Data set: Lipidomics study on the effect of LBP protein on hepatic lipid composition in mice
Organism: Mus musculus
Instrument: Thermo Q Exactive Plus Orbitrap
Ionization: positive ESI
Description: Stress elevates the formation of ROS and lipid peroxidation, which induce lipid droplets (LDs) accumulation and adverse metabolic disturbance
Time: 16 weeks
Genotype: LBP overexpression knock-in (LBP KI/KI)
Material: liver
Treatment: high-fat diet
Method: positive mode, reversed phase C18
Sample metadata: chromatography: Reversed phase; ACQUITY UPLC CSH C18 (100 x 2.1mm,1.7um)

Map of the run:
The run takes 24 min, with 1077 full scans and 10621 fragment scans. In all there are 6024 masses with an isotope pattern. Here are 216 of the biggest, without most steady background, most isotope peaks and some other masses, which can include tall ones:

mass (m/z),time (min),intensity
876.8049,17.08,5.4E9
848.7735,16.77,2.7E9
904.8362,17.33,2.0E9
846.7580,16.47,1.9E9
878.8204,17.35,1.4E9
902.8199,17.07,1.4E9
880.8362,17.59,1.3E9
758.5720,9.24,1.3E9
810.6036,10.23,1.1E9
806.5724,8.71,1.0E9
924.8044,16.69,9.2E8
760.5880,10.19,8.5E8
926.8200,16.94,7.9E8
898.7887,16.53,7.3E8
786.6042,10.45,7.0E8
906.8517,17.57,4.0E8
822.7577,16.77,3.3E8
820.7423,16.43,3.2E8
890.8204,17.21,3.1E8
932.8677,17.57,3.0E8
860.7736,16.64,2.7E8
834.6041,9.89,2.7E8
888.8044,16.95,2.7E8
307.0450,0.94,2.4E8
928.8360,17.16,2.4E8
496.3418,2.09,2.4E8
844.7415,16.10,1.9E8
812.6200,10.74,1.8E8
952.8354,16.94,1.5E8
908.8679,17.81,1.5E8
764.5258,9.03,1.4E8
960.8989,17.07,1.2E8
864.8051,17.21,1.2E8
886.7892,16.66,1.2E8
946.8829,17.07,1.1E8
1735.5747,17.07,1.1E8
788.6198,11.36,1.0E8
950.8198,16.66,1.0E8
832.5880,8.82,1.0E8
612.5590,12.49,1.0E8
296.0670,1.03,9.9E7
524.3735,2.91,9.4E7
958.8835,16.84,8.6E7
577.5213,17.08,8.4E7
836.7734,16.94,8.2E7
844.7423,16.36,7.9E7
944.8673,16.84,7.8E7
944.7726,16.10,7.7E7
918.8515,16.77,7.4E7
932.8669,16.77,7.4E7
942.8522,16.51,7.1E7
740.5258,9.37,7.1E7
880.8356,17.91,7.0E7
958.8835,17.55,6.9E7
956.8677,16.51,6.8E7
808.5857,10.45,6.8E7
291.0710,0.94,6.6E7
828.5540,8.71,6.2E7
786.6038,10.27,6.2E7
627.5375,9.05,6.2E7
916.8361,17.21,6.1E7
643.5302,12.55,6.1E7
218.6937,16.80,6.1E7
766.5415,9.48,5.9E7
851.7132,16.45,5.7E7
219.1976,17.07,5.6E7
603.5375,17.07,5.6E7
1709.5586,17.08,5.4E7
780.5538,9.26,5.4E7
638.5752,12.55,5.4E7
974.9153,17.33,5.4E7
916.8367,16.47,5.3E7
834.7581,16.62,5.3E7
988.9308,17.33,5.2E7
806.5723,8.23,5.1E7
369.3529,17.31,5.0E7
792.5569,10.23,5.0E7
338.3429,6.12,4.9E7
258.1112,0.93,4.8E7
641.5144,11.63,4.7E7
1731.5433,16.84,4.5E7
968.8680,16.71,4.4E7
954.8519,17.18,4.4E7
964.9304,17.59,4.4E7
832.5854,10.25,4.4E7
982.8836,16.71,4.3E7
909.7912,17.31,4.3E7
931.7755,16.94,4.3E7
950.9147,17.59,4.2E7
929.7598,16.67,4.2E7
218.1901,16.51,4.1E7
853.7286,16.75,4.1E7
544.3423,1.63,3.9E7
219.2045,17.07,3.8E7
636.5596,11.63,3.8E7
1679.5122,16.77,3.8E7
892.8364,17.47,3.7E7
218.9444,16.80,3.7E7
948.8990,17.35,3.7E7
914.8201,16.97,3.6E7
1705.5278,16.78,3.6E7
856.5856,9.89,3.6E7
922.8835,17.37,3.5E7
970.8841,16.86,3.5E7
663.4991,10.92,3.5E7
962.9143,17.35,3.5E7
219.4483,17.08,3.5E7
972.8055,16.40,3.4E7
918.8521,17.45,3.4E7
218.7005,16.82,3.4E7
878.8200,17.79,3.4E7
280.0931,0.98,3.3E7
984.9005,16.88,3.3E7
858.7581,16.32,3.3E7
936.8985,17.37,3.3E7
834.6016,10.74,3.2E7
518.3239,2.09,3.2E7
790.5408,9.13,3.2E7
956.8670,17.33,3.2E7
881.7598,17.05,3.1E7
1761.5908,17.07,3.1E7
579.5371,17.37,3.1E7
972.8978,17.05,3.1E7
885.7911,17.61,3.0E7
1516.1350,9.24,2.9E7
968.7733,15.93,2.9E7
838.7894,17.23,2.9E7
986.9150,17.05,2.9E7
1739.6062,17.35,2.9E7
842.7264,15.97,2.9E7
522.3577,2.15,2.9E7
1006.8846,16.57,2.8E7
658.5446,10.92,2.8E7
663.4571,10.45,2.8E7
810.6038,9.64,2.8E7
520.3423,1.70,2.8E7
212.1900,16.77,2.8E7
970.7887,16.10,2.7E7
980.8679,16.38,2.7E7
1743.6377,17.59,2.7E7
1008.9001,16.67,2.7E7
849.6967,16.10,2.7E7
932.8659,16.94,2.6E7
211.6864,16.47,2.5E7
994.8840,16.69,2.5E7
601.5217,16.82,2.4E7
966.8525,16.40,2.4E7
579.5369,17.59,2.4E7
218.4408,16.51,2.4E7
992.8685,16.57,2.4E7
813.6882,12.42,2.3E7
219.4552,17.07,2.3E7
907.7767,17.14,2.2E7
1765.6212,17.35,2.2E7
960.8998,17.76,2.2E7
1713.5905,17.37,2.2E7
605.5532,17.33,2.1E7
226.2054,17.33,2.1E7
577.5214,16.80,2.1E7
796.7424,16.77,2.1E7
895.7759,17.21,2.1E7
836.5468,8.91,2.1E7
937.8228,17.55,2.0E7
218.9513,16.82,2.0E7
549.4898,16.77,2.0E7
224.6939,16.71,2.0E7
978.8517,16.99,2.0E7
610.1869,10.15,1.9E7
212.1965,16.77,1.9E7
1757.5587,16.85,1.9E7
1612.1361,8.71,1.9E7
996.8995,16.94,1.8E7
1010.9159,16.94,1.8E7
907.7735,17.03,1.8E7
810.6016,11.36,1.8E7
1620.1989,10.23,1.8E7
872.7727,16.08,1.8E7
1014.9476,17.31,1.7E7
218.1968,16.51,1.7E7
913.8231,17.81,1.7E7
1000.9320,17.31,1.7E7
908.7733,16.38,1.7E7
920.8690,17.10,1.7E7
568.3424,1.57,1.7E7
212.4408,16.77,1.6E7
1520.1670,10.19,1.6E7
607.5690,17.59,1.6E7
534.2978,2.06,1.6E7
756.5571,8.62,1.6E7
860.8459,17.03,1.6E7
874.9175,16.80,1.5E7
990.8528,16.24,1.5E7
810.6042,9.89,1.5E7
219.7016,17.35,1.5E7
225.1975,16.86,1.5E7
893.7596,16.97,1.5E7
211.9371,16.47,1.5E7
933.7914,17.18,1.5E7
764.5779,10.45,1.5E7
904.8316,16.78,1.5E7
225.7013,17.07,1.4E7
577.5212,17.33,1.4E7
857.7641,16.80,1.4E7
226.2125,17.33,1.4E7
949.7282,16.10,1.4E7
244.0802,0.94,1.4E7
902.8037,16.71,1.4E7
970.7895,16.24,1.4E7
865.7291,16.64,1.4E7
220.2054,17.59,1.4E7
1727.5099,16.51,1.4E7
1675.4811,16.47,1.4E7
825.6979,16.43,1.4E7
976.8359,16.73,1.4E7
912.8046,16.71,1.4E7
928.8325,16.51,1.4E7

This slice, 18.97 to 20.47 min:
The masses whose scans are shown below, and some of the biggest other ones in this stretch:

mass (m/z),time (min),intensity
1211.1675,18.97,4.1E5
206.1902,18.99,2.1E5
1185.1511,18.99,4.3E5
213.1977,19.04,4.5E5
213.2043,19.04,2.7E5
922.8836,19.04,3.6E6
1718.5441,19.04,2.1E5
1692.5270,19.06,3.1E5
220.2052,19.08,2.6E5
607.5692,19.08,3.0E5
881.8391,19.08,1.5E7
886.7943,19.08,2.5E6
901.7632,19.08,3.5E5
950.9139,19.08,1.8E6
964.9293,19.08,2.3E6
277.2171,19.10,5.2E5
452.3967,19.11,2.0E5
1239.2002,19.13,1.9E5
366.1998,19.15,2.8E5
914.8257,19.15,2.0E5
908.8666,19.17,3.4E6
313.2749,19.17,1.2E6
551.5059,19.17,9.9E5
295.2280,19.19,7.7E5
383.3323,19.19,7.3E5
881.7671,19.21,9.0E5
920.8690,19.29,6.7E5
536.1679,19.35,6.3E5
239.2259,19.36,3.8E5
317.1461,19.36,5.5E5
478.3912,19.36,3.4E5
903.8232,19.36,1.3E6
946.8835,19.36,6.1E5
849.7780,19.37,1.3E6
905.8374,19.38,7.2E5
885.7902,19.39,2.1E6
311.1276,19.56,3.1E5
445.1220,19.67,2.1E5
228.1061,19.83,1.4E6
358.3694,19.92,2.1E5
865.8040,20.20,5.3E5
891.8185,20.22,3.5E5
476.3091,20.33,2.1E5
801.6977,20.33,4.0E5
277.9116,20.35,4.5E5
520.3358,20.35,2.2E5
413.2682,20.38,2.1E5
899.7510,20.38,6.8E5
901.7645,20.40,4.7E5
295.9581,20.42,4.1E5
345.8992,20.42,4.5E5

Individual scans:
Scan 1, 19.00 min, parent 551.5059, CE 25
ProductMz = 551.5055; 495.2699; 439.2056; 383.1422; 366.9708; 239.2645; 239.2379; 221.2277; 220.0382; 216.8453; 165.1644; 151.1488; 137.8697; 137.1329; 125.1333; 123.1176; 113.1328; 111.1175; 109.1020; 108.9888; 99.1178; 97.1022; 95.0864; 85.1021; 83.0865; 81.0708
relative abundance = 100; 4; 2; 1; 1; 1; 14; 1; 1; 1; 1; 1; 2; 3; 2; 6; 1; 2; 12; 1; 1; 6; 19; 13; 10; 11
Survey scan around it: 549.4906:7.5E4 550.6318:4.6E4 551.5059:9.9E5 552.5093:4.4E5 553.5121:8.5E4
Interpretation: Ion formula C35H67O4+; adduct and structure open.
Annotated peaks: m/z 81.0708 C6H9+; m/z 83.0865 C6H11+; m/z 85.1021 C6H13+; m/z 95.0864 C7H11+; m/z 97.1022 C7H13+; m/z 99.1178 C7H15+; m/z 109.1020 C8H13+; m/z 111.1175 C8H15+; m/z 123.1176 C9H15+; m/z 125.1333 C9H17+; m/z 137.1329 C10H17+; m/z 151.1488 C11H19+; m/z 165.1644 C12H21+; m/z 221.2277 C16H29+; m/z 551.5055 C35H67O4+ precursor

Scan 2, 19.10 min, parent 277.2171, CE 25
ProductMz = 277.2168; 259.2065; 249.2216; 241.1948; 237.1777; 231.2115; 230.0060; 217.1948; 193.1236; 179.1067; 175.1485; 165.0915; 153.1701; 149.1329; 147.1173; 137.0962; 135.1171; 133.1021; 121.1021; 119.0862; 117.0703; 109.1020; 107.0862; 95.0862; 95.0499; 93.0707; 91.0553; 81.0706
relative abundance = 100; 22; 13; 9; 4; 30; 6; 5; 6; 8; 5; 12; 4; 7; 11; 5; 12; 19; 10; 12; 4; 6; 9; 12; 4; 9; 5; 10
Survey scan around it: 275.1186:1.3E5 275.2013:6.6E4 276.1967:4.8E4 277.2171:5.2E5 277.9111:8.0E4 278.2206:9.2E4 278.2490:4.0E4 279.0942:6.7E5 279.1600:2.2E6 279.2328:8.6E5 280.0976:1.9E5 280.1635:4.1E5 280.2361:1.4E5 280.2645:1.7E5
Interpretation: Precursor loses H2O to 259.2065, CH2O2 to 231.2115. Small ions: 133.1021 C10H13+, 119.0862 C9H11+, 117.0703 C9H9+, 109.1020 C8H13+, 107.0862 C8H11+, 95.0862 C7H11+, 95.0499 C6H7O+, 93.0707 C7H9+, 91.0553 C7H7+, 81.0706 C6H9+.

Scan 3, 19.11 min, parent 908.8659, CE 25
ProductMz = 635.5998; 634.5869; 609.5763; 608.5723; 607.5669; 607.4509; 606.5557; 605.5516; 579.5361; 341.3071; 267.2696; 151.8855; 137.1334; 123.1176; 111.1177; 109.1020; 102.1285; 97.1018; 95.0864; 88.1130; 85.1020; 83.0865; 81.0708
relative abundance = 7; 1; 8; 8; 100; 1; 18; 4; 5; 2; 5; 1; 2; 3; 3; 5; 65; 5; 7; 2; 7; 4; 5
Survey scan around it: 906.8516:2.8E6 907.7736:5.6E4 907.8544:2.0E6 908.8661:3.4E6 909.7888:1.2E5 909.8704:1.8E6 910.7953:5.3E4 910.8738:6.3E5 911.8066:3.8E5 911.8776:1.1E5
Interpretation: Ion formula C57H114NO6+; adduct and structure open.

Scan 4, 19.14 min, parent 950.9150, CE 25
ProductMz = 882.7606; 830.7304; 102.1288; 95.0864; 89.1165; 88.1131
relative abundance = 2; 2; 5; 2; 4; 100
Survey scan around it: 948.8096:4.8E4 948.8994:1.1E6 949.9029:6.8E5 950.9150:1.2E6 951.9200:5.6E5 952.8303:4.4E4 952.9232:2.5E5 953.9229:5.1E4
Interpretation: Tentative composition C60H120NO6+.

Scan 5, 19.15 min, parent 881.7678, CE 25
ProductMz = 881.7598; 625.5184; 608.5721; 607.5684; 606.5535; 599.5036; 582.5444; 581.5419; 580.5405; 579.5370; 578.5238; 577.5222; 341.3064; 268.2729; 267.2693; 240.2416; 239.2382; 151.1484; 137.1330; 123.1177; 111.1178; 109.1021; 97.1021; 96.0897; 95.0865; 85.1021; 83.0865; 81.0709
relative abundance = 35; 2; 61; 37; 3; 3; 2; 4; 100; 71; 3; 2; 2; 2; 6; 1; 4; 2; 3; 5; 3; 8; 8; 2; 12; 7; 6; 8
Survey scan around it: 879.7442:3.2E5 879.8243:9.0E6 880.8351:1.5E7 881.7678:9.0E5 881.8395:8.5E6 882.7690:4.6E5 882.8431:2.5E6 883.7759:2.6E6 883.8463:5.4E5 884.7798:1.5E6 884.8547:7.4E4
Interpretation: Small ions: 123.1177 C9H15+, 109.1021 C8H13+, 97.1021 C7H13+, 95.0865 C7H11+, 85.1021 C6H13+, 83.0865 C6H11+, 81.0709 C6H9+. The spectrum may be mixed.

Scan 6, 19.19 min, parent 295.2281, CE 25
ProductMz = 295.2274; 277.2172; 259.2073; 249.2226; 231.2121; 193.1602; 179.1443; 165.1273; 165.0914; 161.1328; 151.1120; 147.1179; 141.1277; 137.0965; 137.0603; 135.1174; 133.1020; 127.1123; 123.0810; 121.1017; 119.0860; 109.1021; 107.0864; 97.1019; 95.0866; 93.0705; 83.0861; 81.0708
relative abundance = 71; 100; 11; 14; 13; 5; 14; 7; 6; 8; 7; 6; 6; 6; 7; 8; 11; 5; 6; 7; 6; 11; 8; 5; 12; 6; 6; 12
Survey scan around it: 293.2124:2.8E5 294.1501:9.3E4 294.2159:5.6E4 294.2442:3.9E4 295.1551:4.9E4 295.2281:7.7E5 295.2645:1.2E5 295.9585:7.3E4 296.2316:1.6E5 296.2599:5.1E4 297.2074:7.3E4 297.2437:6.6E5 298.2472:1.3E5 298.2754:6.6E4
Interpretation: Precursor loses 2 H2O to 259.2073, CH2O2 to 249.2226, CH2O2 + H2O to 231.2121. Small ions: 147.1179 C11H15+, 135.1174 C10H15+, 133.1020 C10H13+, 119.0860 C9H11+, 109.1021 C8H13+, 107.0864 C8H11+, 97.1019 C7H13+, 95.0866 C7H11+, 93.0705 C7H9+, 83.0861 C6H11+, 81.0708 C6H9+.

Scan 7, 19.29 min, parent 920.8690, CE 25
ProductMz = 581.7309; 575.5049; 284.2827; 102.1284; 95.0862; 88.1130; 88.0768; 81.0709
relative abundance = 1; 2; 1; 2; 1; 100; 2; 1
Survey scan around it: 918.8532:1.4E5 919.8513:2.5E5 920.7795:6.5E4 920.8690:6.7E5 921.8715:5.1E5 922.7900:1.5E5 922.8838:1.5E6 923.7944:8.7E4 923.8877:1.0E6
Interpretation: Tentative composition C58H114NO6+. A better scan would help confirm this.

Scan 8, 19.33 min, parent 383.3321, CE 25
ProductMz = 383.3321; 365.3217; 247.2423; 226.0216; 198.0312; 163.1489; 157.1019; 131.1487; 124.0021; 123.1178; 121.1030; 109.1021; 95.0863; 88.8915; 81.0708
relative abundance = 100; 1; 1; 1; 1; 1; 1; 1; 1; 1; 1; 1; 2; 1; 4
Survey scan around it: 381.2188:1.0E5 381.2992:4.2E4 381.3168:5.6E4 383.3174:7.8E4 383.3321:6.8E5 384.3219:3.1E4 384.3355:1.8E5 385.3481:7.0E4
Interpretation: C27H43O+; most likely C27H42O as [M+H]+. No structure assigned.
Ranked candidates: 3,5-cholestadien-7-one, CC(C)CCCC(C)C1CCC2C3C(=O)C=C4C=CCCC4(C)C3CCC12C as [M+H]+, p=0.51; CC(C)CCCC(C)C1CCC2C3=CC=C4CC(=O)CCC4(C)C3CCC21C as [M+H]+, p=0.13; 7-Oxocholesterol, CC(C)CCCC(C)C1CCC2C3C(=O)C=C4CC(O)CCC4(C)C3CCC12C as [M+H-H2O]+, p=0.04; CC(C)CCCC(C)C1CCC2C3C(C=O)=C4C=CCCC4(C)C3CCC12C as [M+H]+, p=0.04; none of these, p=0.28
Annotated peaks: m/z 81.0708 C6H9+; m/z 95.0863 C7H11+; m/z 109.1021 C8H13+; m/z 123.1178 C9H15+; m/z 157.1019 C12H13+; m/z 163.1489 C12H19+; m/z 383.3321 C27H43O+ precursor

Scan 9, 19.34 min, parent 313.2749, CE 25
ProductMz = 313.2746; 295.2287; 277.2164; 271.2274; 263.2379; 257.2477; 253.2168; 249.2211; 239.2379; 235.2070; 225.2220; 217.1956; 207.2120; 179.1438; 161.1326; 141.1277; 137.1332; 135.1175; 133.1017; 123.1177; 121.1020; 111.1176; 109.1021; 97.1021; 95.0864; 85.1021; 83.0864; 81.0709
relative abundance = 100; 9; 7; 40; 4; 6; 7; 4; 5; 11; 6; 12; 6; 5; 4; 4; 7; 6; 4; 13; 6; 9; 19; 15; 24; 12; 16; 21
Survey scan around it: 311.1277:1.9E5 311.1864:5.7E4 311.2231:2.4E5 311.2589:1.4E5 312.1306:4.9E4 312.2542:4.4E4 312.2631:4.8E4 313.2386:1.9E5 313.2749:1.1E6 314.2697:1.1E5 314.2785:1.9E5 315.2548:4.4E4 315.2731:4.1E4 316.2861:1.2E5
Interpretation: Ion formula C19H37O3+; adduct and structure open. May be an in-source fragment.
Annotated peaks: m/z 81.0709 C6H9+; m/z 83.0864 C6H11+; m/z 85.1021 C6H13+; m/z 95.0864 C7H11+; m/z 97.1021 C7H13+; m/z 109.1021 C8H13+; m/z 111.1176 C8H15+; m/z 123.1177 C9H15+ loss of C10H22O3; m/z 133.1017 C10H13+; m/z 135.1175 C10H15+; m/z 137.1332 C10H17+ loss of C9H20O3; m/z 141.1277 C9H17O+ loss of C10H20O2; m/z 207.2120 C15H27+ loss of C4H10O3; m/z 235.2070 C16H27O+; m/z 239.2379 C16H31O+ loss of C3H6O2; m/z 313.2746 C19H37O3+ precursor

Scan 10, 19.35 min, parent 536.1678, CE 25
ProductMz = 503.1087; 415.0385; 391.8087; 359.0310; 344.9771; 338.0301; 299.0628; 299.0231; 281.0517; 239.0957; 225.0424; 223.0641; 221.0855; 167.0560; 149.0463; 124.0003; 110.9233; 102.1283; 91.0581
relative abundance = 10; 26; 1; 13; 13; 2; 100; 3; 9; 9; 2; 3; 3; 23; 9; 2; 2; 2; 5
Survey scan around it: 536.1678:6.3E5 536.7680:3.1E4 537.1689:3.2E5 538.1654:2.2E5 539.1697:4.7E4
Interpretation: Reads as siloxane background ion.

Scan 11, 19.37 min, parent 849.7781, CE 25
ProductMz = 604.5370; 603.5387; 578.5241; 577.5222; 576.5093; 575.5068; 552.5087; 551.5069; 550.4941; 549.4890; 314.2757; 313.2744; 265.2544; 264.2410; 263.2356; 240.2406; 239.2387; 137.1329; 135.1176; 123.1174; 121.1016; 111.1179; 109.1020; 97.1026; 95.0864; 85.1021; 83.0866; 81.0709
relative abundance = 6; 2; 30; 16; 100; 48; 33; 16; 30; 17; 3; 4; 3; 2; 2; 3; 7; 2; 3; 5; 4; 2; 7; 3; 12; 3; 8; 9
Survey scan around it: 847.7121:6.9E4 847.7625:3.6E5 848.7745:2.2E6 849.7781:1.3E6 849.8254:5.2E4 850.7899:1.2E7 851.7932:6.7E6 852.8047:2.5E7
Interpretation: Tentative composition C53H102NO6+. The selected precursor is its M+1 isotope peak.

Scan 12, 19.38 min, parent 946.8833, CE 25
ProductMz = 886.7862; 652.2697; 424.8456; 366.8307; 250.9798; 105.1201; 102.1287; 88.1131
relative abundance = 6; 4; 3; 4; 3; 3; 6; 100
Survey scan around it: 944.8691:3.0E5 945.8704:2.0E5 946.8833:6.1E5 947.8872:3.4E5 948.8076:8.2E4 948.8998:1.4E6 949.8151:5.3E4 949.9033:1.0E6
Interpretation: Tentative composition C60H116NO6+.

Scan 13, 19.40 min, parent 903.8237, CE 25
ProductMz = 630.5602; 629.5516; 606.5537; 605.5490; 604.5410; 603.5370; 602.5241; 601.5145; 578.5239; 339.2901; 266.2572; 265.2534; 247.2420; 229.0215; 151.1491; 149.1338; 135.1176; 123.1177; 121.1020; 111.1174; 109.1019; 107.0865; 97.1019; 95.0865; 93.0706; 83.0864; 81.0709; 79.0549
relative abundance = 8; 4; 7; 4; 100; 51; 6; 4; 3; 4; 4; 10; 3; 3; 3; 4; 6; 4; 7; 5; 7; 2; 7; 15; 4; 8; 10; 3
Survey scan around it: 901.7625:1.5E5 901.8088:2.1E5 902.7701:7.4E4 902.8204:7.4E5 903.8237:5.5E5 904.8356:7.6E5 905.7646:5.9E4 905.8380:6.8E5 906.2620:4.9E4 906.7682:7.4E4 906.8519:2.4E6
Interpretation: Ion formula C57H108NO6+; adduct and structure open. The selected precursor is its M+1 isotope peak.

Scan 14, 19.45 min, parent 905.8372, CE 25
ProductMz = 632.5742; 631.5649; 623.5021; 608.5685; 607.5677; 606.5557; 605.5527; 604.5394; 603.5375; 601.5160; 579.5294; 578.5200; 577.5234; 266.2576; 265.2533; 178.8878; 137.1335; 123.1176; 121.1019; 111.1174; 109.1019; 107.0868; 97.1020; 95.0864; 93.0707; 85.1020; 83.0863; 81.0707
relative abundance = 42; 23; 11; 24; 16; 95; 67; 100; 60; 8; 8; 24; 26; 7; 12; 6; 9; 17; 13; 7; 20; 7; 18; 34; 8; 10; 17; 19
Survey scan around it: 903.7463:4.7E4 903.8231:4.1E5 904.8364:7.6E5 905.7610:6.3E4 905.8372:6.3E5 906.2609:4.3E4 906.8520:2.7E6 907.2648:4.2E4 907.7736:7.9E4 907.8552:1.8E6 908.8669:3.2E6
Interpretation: Ion formula C57H110NO6+; adduct and structure open. The selected precursor is its M+1 isotope peak.

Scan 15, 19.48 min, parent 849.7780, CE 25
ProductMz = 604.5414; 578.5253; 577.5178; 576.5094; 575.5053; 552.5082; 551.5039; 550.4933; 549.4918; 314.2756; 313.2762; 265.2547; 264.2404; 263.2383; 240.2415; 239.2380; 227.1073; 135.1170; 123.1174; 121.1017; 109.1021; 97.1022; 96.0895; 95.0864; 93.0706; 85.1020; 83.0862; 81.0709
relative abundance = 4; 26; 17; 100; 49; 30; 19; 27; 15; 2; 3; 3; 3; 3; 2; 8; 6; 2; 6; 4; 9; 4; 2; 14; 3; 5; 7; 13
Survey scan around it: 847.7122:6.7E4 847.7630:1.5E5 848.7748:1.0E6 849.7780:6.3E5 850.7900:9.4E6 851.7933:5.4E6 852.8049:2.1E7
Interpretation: Ion formula C53H102NO6+; adduct and structure open. The selected precursor is its M+1 isotope peak.

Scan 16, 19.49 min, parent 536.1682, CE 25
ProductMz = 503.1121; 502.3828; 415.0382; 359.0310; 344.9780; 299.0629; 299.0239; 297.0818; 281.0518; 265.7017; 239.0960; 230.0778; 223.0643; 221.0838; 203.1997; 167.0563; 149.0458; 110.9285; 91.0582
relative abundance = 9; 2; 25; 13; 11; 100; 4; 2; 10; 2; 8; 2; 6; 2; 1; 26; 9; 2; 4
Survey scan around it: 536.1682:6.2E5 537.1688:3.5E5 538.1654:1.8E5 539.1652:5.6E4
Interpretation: Reads as siloxane background ion.

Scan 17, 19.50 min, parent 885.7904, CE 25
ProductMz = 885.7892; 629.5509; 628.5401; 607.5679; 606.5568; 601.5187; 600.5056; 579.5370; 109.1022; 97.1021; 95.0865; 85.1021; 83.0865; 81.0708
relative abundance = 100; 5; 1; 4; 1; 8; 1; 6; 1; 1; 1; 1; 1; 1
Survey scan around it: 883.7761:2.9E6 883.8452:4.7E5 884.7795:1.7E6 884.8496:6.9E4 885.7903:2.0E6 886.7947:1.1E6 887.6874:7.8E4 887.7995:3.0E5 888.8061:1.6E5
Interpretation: Small ions: 109.1022 C8H13+, 97.1021 C7H13+, 95.0865 C7H11+, 85.1021 C6H13+, 83.0865 C6H11+, 81.0708 C6H9+.

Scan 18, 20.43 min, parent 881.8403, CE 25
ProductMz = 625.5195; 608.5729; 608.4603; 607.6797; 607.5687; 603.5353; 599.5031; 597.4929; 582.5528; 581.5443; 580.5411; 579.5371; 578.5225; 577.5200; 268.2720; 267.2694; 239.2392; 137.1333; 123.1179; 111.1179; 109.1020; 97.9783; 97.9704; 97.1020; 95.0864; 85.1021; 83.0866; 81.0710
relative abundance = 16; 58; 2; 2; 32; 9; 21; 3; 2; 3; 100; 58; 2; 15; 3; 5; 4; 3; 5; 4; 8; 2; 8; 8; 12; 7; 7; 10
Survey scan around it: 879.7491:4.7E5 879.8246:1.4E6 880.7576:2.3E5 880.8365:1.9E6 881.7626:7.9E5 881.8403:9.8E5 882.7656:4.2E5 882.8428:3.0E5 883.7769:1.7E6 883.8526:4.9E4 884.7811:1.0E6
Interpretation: Tentative composition C55H110NO6+. The selected precursor is its M+1 isotope peak.

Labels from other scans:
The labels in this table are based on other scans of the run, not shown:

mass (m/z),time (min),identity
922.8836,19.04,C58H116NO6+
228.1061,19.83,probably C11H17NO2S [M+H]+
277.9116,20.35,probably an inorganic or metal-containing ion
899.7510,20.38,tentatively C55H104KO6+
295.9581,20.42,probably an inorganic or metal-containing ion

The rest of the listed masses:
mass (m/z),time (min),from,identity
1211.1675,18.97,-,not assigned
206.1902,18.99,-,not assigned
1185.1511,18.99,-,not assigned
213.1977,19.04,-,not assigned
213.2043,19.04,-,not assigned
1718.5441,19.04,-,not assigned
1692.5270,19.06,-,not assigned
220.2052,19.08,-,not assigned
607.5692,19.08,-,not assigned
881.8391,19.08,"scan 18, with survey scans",probably an isotope peak of 880.8347
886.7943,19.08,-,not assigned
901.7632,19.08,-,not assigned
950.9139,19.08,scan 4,tentatively C60H120NO6+
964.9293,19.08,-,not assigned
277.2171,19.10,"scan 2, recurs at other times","not assigned (perhaps background, or a peak's tail)"
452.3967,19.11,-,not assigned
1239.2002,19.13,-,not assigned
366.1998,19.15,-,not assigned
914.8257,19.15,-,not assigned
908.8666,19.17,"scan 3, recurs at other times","probably C57H114NO6+ (perhaps background, or a peak's tail)"
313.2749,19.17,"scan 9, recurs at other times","C19H37O3+ (perhaps background, or a peak's tail)"
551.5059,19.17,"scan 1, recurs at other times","C35H67O4+ (perhaps background, or a peak's tail)"
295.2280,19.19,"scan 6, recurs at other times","not assigned (perhaps background, or a peak's tail)"
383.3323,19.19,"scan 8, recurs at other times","probably C27H42O [M+H]+ (perhaps background, or a peak's tail)"
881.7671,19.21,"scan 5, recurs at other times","not assigned (perhaps background, or a peak's tail)"
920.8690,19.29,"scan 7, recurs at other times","tentatively C58H114NO6+ (perhaps background, or a peak's tail)"
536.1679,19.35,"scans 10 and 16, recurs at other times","probably a siloxane background ion (perhaps background, or a peak's tail)"
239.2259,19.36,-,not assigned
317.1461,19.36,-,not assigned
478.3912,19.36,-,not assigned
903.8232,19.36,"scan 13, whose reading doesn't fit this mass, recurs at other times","not assigned (perhaps background, or a peak's tail)"
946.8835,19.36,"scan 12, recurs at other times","tentatively C60H116NO6+ (perhaps background, or a peak's tail)"
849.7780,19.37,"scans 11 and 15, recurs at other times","perhaps an isotope peak of C53H102NO6+ (perhaps background, or a peak's tail)"
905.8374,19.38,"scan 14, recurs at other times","perhaps an isotope peak of C57H110NO6+ (perhaps background, or a peak's tail)"
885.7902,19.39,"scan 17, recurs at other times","not assigned (perhaps background, or a peak's tail)"
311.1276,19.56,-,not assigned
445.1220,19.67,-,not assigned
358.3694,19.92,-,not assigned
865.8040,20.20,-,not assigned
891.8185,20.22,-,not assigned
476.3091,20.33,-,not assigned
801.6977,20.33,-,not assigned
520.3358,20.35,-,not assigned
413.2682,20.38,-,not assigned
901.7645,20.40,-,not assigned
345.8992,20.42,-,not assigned